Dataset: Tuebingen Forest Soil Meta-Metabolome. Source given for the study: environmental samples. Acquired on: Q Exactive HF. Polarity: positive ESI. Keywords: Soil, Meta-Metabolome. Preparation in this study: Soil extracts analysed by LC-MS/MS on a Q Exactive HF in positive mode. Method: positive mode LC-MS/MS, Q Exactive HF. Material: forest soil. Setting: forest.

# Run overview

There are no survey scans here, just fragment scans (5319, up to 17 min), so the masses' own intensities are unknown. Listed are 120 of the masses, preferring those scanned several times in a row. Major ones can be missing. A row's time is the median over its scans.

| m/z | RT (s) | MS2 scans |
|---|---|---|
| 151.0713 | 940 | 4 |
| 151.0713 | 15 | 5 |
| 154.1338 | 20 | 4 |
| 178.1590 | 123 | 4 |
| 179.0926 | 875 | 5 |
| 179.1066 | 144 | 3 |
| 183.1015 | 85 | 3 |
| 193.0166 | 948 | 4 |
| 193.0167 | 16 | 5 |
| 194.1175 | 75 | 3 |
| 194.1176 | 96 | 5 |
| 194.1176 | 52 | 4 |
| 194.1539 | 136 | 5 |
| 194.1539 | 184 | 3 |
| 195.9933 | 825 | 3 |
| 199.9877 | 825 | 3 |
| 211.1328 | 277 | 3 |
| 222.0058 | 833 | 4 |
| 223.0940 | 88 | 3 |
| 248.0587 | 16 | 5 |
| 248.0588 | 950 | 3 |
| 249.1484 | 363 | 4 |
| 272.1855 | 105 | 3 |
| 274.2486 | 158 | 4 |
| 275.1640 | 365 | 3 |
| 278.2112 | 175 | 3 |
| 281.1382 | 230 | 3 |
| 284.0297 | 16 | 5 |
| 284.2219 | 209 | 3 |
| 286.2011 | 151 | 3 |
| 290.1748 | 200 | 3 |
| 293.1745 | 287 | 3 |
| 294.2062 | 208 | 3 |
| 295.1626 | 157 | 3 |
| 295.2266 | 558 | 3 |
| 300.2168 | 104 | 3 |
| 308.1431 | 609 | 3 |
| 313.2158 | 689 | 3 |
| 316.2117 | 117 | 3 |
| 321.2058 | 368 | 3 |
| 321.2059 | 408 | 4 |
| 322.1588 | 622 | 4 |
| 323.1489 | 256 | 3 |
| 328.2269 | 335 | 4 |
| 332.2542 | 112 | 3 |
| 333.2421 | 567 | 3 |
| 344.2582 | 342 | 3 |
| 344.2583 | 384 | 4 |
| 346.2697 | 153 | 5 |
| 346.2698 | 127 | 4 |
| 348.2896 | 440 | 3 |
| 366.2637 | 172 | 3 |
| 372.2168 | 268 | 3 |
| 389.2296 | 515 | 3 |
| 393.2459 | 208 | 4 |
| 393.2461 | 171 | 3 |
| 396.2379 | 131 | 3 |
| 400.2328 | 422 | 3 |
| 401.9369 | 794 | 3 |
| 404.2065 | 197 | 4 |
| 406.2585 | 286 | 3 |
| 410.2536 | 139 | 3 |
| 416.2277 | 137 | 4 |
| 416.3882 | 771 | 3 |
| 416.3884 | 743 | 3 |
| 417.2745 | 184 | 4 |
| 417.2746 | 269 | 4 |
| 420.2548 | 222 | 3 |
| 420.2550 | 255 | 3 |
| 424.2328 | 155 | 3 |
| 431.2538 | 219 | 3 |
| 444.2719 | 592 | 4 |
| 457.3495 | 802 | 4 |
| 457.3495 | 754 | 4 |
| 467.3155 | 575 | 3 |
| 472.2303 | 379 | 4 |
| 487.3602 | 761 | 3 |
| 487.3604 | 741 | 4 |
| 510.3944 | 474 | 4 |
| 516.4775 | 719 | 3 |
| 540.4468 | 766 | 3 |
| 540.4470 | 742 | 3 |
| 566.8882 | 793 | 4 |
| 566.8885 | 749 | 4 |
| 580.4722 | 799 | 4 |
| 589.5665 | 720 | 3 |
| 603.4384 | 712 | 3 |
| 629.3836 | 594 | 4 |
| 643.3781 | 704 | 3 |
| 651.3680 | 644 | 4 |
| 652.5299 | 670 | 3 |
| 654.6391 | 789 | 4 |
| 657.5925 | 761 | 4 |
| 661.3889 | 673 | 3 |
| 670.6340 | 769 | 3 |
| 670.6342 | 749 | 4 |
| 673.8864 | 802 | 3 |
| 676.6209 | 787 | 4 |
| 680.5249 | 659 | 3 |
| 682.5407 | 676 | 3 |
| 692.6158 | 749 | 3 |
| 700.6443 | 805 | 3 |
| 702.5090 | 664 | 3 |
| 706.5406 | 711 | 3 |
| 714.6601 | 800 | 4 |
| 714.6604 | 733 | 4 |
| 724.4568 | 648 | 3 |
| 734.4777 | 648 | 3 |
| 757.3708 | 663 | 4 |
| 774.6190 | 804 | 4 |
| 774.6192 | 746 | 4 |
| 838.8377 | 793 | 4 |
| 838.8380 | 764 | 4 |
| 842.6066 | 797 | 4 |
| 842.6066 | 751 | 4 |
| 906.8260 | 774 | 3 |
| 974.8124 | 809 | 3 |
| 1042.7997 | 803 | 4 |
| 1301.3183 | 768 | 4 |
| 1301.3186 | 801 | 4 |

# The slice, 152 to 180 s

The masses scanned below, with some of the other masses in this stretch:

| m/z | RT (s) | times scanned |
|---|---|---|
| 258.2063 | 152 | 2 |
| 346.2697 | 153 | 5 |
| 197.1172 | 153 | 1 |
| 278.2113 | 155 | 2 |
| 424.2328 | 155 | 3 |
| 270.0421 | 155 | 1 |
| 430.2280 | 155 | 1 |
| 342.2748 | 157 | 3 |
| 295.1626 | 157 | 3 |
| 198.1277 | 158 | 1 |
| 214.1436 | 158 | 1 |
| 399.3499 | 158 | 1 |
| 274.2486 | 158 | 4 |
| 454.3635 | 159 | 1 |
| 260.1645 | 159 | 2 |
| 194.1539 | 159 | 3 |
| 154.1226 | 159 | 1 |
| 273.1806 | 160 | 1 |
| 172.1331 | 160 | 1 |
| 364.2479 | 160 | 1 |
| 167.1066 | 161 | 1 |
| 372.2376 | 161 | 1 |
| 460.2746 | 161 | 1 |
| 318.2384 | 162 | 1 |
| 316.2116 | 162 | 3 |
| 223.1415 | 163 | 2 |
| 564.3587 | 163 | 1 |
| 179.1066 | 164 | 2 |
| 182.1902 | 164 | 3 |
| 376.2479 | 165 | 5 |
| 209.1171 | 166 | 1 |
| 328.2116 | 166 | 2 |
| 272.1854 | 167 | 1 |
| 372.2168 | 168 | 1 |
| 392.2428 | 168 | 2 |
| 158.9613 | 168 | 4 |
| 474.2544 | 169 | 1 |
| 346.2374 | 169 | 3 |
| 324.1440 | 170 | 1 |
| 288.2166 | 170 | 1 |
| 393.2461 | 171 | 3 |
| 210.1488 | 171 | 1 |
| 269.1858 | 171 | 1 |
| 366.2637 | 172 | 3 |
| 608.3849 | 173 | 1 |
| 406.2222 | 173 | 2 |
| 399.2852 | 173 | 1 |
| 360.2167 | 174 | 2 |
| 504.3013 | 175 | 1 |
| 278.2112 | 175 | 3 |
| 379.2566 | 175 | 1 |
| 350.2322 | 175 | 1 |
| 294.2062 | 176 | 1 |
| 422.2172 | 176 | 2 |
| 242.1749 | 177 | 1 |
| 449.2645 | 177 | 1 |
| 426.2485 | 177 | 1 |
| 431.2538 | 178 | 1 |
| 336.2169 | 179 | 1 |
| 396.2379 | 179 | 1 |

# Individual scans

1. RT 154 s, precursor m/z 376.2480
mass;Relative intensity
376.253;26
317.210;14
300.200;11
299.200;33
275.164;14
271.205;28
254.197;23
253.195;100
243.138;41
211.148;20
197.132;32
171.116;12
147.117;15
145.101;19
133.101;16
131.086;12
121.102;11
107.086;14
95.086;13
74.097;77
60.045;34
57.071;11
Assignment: The ion is C22H34NO4+. (p = 1.00). Class: Prenol lipids.
Annotated peaks: 376.253 C22H34NO4+ (precursor); 299.200 C20H27O2+; 253.195 C19H25+; 243.138 C16H19O2+; 211.148 C16H19+; 197.132 C15H17+; 171.116 C13H15+; 107.086 C8H11+; 95.086 C7H11+; 57.071 C4H9+

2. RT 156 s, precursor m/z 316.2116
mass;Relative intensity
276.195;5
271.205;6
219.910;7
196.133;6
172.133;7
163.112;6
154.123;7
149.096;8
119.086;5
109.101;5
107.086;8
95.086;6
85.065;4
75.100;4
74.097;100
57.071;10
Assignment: The ion is C16H30NO5+. (p = 0.94).
Annotated peaks: 196.133 C11H18NO2+; 172.133 C9H18NO2+; 163.112 C11H15O+; 154.123 C9H16NO+; 119.086 C9H11+; 109.101 C8H13+; 107.086 C8H11+; 95.086 C7H11+; 85.065 C5H9O+; 57.071 C4H9+

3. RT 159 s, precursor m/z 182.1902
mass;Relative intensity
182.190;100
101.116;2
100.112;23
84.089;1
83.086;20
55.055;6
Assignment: The ion is C12H24N+. (p = 1.00). Class: Organonitrogen compounds.
Annotated peaks: 182.190 C12H24N+ (precursor); 100.112 C6H14N+; 83.086 C6H11+; 55.055 C4H7+

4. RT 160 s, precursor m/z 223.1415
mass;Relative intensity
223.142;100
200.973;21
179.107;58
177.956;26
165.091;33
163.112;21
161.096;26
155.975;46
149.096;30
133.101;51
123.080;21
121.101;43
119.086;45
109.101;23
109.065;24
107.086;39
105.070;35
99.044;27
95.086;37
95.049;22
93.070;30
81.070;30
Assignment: Low-mass fragments fit 109.101 C8H13+, 99.044 C5H7O2+, 95.086 C7H11+, 81.070 C6H9+.

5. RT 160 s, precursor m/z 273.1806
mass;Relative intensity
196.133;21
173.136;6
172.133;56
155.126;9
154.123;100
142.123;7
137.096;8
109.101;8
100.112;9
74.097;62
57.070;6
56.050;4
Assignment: The ion is C13H25N2O4+. (p = 0.99).
Annotated peaks: 196.133 C11H18NO2+; 172.133 C9H18NO2+; 154.123 C9H16NO+; 142.123 C8H16NO+; 137.096 C9H13O+; 109.101 C8H13+; 100.112 C6H14N+; 74.097 C4H12N+; 57.070 C4H9+; 56.050 C3H6N+

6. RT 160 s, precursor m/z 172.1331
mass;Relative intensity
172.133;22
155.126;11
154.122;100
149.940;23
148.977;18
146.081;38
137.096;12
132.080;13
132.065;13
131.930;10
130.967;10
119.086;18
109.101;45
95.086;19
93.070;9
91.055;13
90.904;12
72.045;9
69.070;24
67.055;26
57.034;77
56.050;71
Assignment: Likely formula C9H17NO2 ([M+H]+, ion C9H18NO2+). (p = 0.78).
Annotated peaks: 172.133 C9H18NO2+ (precursor); 154.122 C9H16NO+; 137.096 C9H13O+; 119.086 C9H11+; 109.101 C8H13+; 95.086 C7H11+; 93.070 C7H9+; 91.055 C7H7+; 72.045 C3H6NO+; 69.070 C5H9+; 67.055 C5H7+; 57.034 C3H5O+; 56.050 C3H6N+

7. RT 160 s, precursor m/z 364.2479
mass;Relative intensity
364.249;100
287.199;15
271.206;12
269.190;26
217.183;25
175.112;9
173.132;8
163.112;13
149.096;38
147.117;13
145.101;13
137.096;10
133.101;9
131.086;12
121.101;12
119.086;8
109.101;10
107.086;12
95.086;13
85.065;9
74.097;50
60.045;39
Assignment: The ion is C21H34NO4+. (p = 1.00).
Annotated peaks: 364.249 C21H34NO4+ (precursor); 271.206 C19H27O+; 269.190 C19H25O+; 217.183 C15H23N+•; 175.112 C12H15O+; 163.112 C11H15O+; 137.096 C9H13O+; 119.086 C9H11+; 109.101 C8H13+; 107.086 C8H11+; 95.086 C7H11+; 85.065 C5H9O+

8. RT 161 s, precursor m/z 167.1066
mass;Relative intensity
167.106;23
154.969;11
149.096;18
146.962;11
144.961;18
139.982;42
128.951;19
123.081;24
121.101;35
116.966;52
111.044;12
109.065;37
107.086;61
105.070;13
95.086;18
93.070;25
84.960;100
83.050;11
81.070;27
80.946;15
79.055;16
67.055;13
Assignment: Likely formula C10H14O2 ([M+H]+, ion C10H15O2+). (p = 0.97).
Annotated peaks: 167.106 C10H15O2+ (precursor); 123.081 C8H11O+; 111.044 C6H7O2+; 109.065 C7H9O+; 107.086 C8H11+; 105.070 C8H9+; 95.086 C7H11+; 93.070 C7H9+; 83.050 C5H7O+; 81.070 C6H9+; 79.055 C6H7+; 67.055 C5H7+

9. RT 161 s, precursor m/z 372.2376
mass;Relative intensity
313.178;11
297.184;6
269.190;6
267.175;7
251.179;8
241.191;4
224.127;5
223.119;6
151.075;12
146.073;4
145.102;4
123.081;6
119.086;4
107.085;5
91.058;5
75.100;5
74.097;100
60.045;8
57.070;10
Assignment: Best ion formula, uncertain: C19H34NO6+. This ion alone may not settle the call. (p = 0.81).
Annotated peaks: 151.075 C9H11O2+; 123.081 C8H11O+; 119.086 C9H11+; 107.085 C8H11+; 74.097 C4H12N+; 60.045 C2H6NO+; 57.070 C4H9+

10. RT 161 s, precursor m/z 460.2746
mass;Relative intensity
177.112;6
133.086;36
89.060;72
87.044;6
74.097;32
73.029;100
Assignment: The ion is C19H42NO11+. (p = 0.95). Class: Carboxylic acids and derivatives. A better scan would help confirm this.
Annotated peaks: 177.112 C8H17O4+; 89.060 C4H9O2+; 87.044 C4H7O2+; 73.029 C3H5O2+

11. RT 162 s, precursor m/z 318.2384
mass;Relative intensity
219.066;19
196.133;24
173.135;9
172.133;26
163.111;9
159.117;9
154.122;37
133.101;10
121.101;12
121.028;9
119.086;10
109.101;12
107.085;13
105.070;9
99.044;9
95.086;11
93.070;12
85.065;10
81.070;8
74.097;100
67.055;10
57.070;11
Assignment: Low-mass fragments fit 172.133 C9H18NO2+, 109.101 C8H13+, 107.085 C8H11+, 105.070 C8H9+, 99.044 C5H7O2+, 95.086 C7H11+, 93.070 C7H9+, 85.065 C5H9O+, 81.070 C6H9+, 74.097 C4H12N+, 67.055 C5H7+, 57.070 C4H9+.

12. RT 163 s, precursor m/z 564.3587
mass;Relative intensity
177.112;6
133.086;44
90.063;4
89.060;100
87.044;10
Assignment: Level 3: C24H50O13 | [M+NH4]+ | dodecaethylene glycol or isomer | OCCOCCOCCOCCOCCOCCOCCOCCOCCOCCOCCOCCO. (Organic oxygen compounds / Organooxygen compounds).
Annotated peaks: 177.112 C8H17O4+; 89.060 C4H9O2+; 87.044 C4H7O2+

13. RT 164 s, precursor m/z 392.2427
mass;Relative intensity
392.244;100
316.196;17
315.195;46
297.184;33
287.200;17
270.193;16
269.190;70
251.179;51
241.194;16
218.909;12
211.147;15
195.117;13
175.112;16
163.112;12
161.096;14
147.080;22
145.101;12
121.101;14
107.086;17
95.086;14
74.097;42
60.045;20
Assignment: The ion is C22H34NO5+. (p = 1.00). Class: Prenol lipids.
Annotated peaks: 392.244 C22H34NO5+ (precursor); 287.200 C19H27O2+; 269.190 C19H25O+; 251.179 C19H23+; 195.117 C15H15+; 175.112 C12H15O+; 163.112 C11H15O+; 161.096 C11H13O+; 147.080 C10H11O+; 107.086 C8H11+; 95.086 C7H11+

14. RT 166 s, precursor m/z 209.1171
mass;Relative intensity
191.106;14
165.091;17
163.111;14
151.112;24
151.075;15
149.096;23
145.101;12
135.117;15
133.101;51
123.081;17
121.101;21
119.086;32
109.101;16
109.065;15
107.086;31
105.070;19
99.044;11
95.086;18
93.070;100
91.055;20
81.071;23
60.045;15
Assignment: The ion is C12H17O3+. (p = 0.98).
Annotated peaks: 191.106 C12H15O2+; 165.091 C10H13O2+; 163.111 C11H15O+; 151.112 C10H15O+; 151.075 C9H11O2+; 123.081 C8H11O+; 119.086 C9H11+; 109.101 C8H13+; 109.065 C7H9O+; 107.086 C8H11+; 105.070 C8H9+; 99.044 C5H7O2+; 95.086 C7H11+; 93.070 C7H9+; 91.055 C7H7+; 81.071 C6H9+

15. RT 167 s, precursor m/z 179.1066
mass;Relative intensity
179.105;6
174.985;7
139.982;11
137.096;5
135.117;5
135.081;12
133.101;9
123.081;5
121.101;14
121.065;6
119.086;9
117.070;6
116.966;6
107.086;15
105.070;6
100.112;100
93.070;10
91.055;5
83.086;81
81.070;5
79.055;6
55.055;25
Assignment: The ion is C11H15O2+. (p = 0.99).
Annotated peaks: 179.105 C11H15O2+ (precursor); 137.096 C9H13O+; 135.081 C9H11O+; 123.081 C8H11O+; 121.065 C8H9O+; 119.086 C9H11+; 117.070 C9H9+; 107.086 C8H11+; 105.070 C8H9+; 93.070 C7H9+; 91.055 C7H7+; 83.086 C6H11+; 81.070 C6H9+; 79.055 C6H7+; 55.055 C4H7+

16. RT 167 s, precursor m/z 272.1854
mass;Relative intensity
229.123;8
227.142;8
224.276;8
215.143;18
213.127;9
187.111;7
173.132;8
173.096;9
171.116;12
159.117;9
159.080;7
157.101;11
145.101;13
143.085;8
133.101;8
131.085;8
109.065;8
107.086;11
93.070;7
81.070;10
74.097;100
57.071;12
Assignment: Best ion formula, uncertain: C14H26NO4+. (p = 0.77).
Annotated peaks: 187.111 C13H15O+; 173.096 C12H13O+; 171.116 C13H15+; 159.080 C11H11O+; 157.101 C12H13+; 143.085 C11H11+; 109.065 C7H9O+; 107.086 C8H11+; 93.070 C7H9+; 81.070 C6H9+; 57.071 C4H9+

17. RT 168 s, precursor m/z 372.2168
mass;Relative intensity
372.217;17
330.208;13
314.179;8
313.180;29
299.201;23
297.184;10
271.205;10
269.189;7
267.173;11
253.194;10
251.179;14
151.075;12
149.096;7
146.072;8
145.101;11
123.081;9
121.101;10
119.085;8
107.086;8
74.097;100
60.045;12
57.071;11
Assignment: Best ion formula, uncertain: C22H30NO4+. (p = 0.81).
Annotated peaks: 372.217 C22H30NO4+ (precursor); 330.208 C20H28NO3+; 313.180 C20H25O3+; 299.201 C20H27O2+; 151.075 C9H11O2+; 123.081 C8H11O+; 119.085 C9H11+; 107.086 C8H11+; 74.097 C4H12N+; 60.045 C2H6NO+; 57.071 C4H9+

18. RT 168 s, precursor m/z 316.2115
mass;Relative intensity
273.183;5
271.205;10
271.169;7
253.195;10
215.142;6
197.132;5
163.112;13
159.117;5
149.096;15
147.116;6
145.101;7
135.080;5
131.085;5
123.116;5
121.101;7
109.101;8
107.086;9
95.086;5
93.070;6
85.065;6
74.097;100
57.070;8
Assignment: Best ion formula, uncertain: C16H30NO5+. (p = 0.88).
Annotated peaks: 215.142 C15H19O+; 197.132 C15H17+; 163.112 C11H15O+; 135.080 C9H11O+; 109.101 C8H13+; 107.086 C8H11+; 95.086 C7H11+; 93.070 C7H9+; 85.065 C5H9O+; 57.070 C4H9+

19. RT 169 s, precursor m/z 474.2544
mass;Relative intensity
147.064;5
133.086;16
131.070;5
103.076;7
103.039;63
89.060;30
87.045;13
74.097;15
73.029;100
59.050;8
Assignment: Likely formula C19H36O12 ([M+NH4]+, ion C19H40NO12+). (p = 0.88). Class: Carboxylic acids and derivatives.
Possible structures for C19H36O12 [M+NH4]+ (probability): O=COCCOCCOCCOCCOCCOCCOCCOCCOCC(=O)O (in silico) (0.16); none of these (0.84)
Annotated peaks: 147.064 C6H11O4+; 131.070 C6H11O3+; 103.076 C5H11O2+; 103.039 C4H7O3+; 89.060 C4H9O2+; 87.045 C4H7O2+; 73.029 C3H5O2+; 59.050 C3H7O+

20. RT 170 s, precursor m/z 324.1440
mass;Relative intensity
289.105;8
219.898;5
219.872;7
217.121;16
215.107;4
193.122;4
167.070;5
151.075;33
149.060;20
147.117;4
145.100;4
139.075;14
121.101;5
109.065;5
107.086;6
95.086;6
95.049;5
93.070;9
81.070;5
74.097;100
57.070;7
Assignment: The ion is C16H22NO6+. (p = 0.99).
Annotated peaks: 215.107 C14H15O2+; 193.122 C12H17O2+; 167.070 C9H11O3+; 151.075 C9H11O2+; 149.060 C9H9O2+; 139.075 C8H11O2+; 109.065 C7H9O+; 107.086 C8H11+; 95.086 C7H11+; 95.049 C6H7O+; 93.070 C7H9+; 81.070 C6H9+; 57.070 C4H9+

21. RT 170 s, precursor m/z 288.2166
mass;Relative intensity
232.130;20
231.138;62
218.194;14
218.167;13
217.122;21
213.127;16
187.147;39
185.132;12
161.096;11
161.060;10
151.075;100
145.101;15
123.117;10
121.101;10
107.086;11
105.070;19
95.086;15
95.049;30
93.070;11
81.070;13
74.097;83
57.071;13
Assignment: Best ion formula, uncertain: C15H30NO4+. (p = 0.60).
Annotated peaks: 218.167 C15H22O+•; 187.147 C14H19+; 185.132 C14H17+; 151.075 C9H11O2+; 107.086 C8H11+; 105.070 C8H9+; 95.086 C7H11+; 95.049 C6H7O+; 93.070 C7H9+; 81.070 C6H9+; 74.097 C4H12N+; 57.071 C4H9+

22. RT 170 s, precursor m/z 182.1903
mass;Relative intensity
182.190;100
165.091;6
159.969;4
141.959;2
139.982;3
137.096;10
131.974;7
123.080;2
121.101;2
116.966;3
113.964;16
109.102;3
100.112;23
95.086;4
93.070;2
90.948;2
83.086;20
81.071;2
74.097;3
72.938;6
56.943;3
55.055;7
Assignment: The ion is C12H24N+.

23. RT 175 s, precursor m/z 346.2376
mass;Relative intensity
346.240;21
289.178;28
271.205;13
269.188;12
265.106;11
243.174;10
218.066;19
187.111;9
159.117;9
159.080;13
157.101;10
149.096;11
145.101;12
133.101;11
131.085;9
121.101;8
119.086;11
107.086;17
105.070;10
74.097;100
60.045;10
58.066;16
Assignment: Best ion formula, uncertain: C21H32NO3+. (p = 0.84).
Possible structures for C21H31NO3 [M+H]+ (probability): Samandaridine, CC12CCC3C(CCC4CC5NCC(O5)C43C)C1CC1OC(=O)CC12 (0.08); CC12CCC3C(CC=C4CC(OC(=O)CN)CCC43C)C1CCC2=O (0.05); none of these (0.87)
Annotated peaks: 346.240 C21H32NO3+ (precursor); 271.205 C19H27O+; 243.174 C17H23O+; 187.111 C13H15O+; 159.080 C11H11O+; 157.101 C12H13+; 119.086 C9H11+; 107.086 C8H11+; 105.070 C8H9+; 74.097 C4H12N+; 60.045 C2H6NO+; 58.066 C3H8N+

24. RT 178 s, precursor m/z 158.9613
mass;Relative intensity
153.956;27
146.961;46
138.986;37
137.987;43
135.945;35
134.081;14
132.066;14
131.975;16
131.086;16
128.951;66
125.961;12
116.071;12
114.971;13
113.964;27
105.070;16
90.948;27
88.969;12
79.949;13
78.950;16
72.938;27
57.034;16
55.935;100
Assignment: Likely salt cluster ion. (p = 0.80)

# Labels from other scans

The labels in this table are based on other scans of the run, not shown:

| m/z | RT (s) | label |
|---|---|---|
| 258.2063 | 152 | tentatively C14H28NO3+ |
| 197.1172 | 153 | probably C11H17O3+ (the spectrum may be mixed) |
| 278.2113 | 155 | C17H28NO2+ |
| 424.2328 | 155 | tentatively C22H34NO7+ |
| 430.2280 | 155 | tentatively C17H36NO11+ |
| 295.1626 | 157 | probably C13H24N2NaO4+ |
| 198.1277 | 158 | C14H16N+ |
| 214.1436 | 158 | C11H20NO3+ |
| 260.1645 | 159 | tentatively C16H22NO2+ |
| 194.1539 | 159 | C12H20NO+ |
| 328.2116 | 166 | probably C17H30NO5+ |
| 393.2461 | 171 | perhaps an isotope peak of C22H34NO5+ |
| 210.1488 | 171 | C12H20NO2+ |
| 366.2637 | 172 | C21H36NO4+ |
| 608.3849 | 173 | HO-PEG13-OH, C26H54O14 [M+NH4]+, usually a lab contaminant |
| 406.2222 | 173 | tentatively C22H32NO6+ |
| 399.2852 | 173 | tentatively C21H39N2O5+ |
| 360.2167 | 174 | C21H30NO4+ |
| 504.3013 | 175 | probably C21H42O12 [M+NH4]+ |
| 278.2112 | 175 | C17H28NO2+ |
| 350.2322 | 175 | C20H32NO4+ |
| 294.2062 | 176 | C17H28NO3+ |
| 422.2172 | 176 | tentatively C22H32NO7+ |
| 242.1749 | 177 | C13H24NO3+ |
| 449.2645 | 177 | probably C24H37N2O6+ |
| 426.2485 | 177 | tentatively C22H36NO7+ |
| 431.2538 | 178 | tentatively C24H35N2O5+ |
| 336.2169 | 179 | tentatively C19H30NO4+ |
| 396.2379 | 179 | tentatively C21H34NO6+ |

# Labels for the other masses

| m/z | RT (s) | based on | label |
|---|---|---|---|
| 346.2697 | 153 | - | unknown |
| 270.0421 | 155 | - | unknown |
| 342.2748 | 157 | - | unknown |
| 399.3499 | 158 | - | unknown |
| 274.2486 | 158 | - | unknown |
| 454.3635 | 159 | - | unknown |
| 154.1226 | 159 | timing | probably [M+H-H2O]+ of the molecule that gives 172.1331 (C9H17NO2) |
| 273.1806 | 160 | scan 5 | C13H25N2O4+ |
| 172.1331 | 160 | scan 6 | probably C9H17NO2 [M+H]+ |
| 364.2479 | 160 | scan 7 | C21H34NO4+ |
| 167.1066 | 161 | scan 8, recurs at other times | probably C10H14O2 [M+H]+ (perhaps background, or a peak's tail) |
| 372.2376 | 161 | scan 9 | tentatively C19H34NO6+ |
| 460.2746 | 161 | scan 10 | probably C19H42NO11+ |
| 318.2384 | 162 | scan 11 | unknown |
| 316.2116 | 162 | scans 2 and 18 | C16H30NO5+ |
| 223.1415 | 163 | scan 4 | unknown |
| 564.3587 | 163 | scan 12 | tentatively dodecaethylene glycol or an isomer, C24H50O13 [M+NH4]+, usually a lab contaminant |
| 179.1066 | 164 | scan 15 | C11H15O2+ |
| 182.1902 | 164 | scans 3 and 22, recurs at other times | C12H24N+ (perhaps background, or a peak's tail) |
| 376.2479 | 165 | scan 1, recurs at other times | C22H34NO4+ (perhaps background, or a peak's tail) |
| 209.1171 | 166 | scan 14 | C12H17O3+ |
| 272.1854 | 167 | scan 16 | tentatively C14H26NO4+ |
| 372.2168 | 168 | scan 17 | tentatively C22H30NO4+ |
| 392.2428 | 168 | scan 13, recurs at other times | C22H34NO5+ (perhaps background, or a peak's tail) |
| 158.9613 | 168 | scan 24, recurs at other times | probably a salt cluster ion (perhaps background, or a peak's tail) |
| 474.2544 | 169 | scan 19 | probably C19H36O12 [M+NH4]+ |
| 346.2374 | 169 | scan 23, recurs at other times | tentatively C21H32NO3+ (perhaps background, or a peak's tail) |
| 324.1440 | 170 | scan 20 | C16H22NO6+ |
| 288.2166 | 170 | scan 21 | tentatively C15H30NO4+ |
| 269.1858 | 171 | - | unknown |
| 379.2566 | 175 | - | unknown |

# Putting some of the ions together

- At 160 s, 2 masses probably come from one molecule, C9H17NO2: 172.1331 [M+H]+ and 154.1226 [M+H-H2O]+.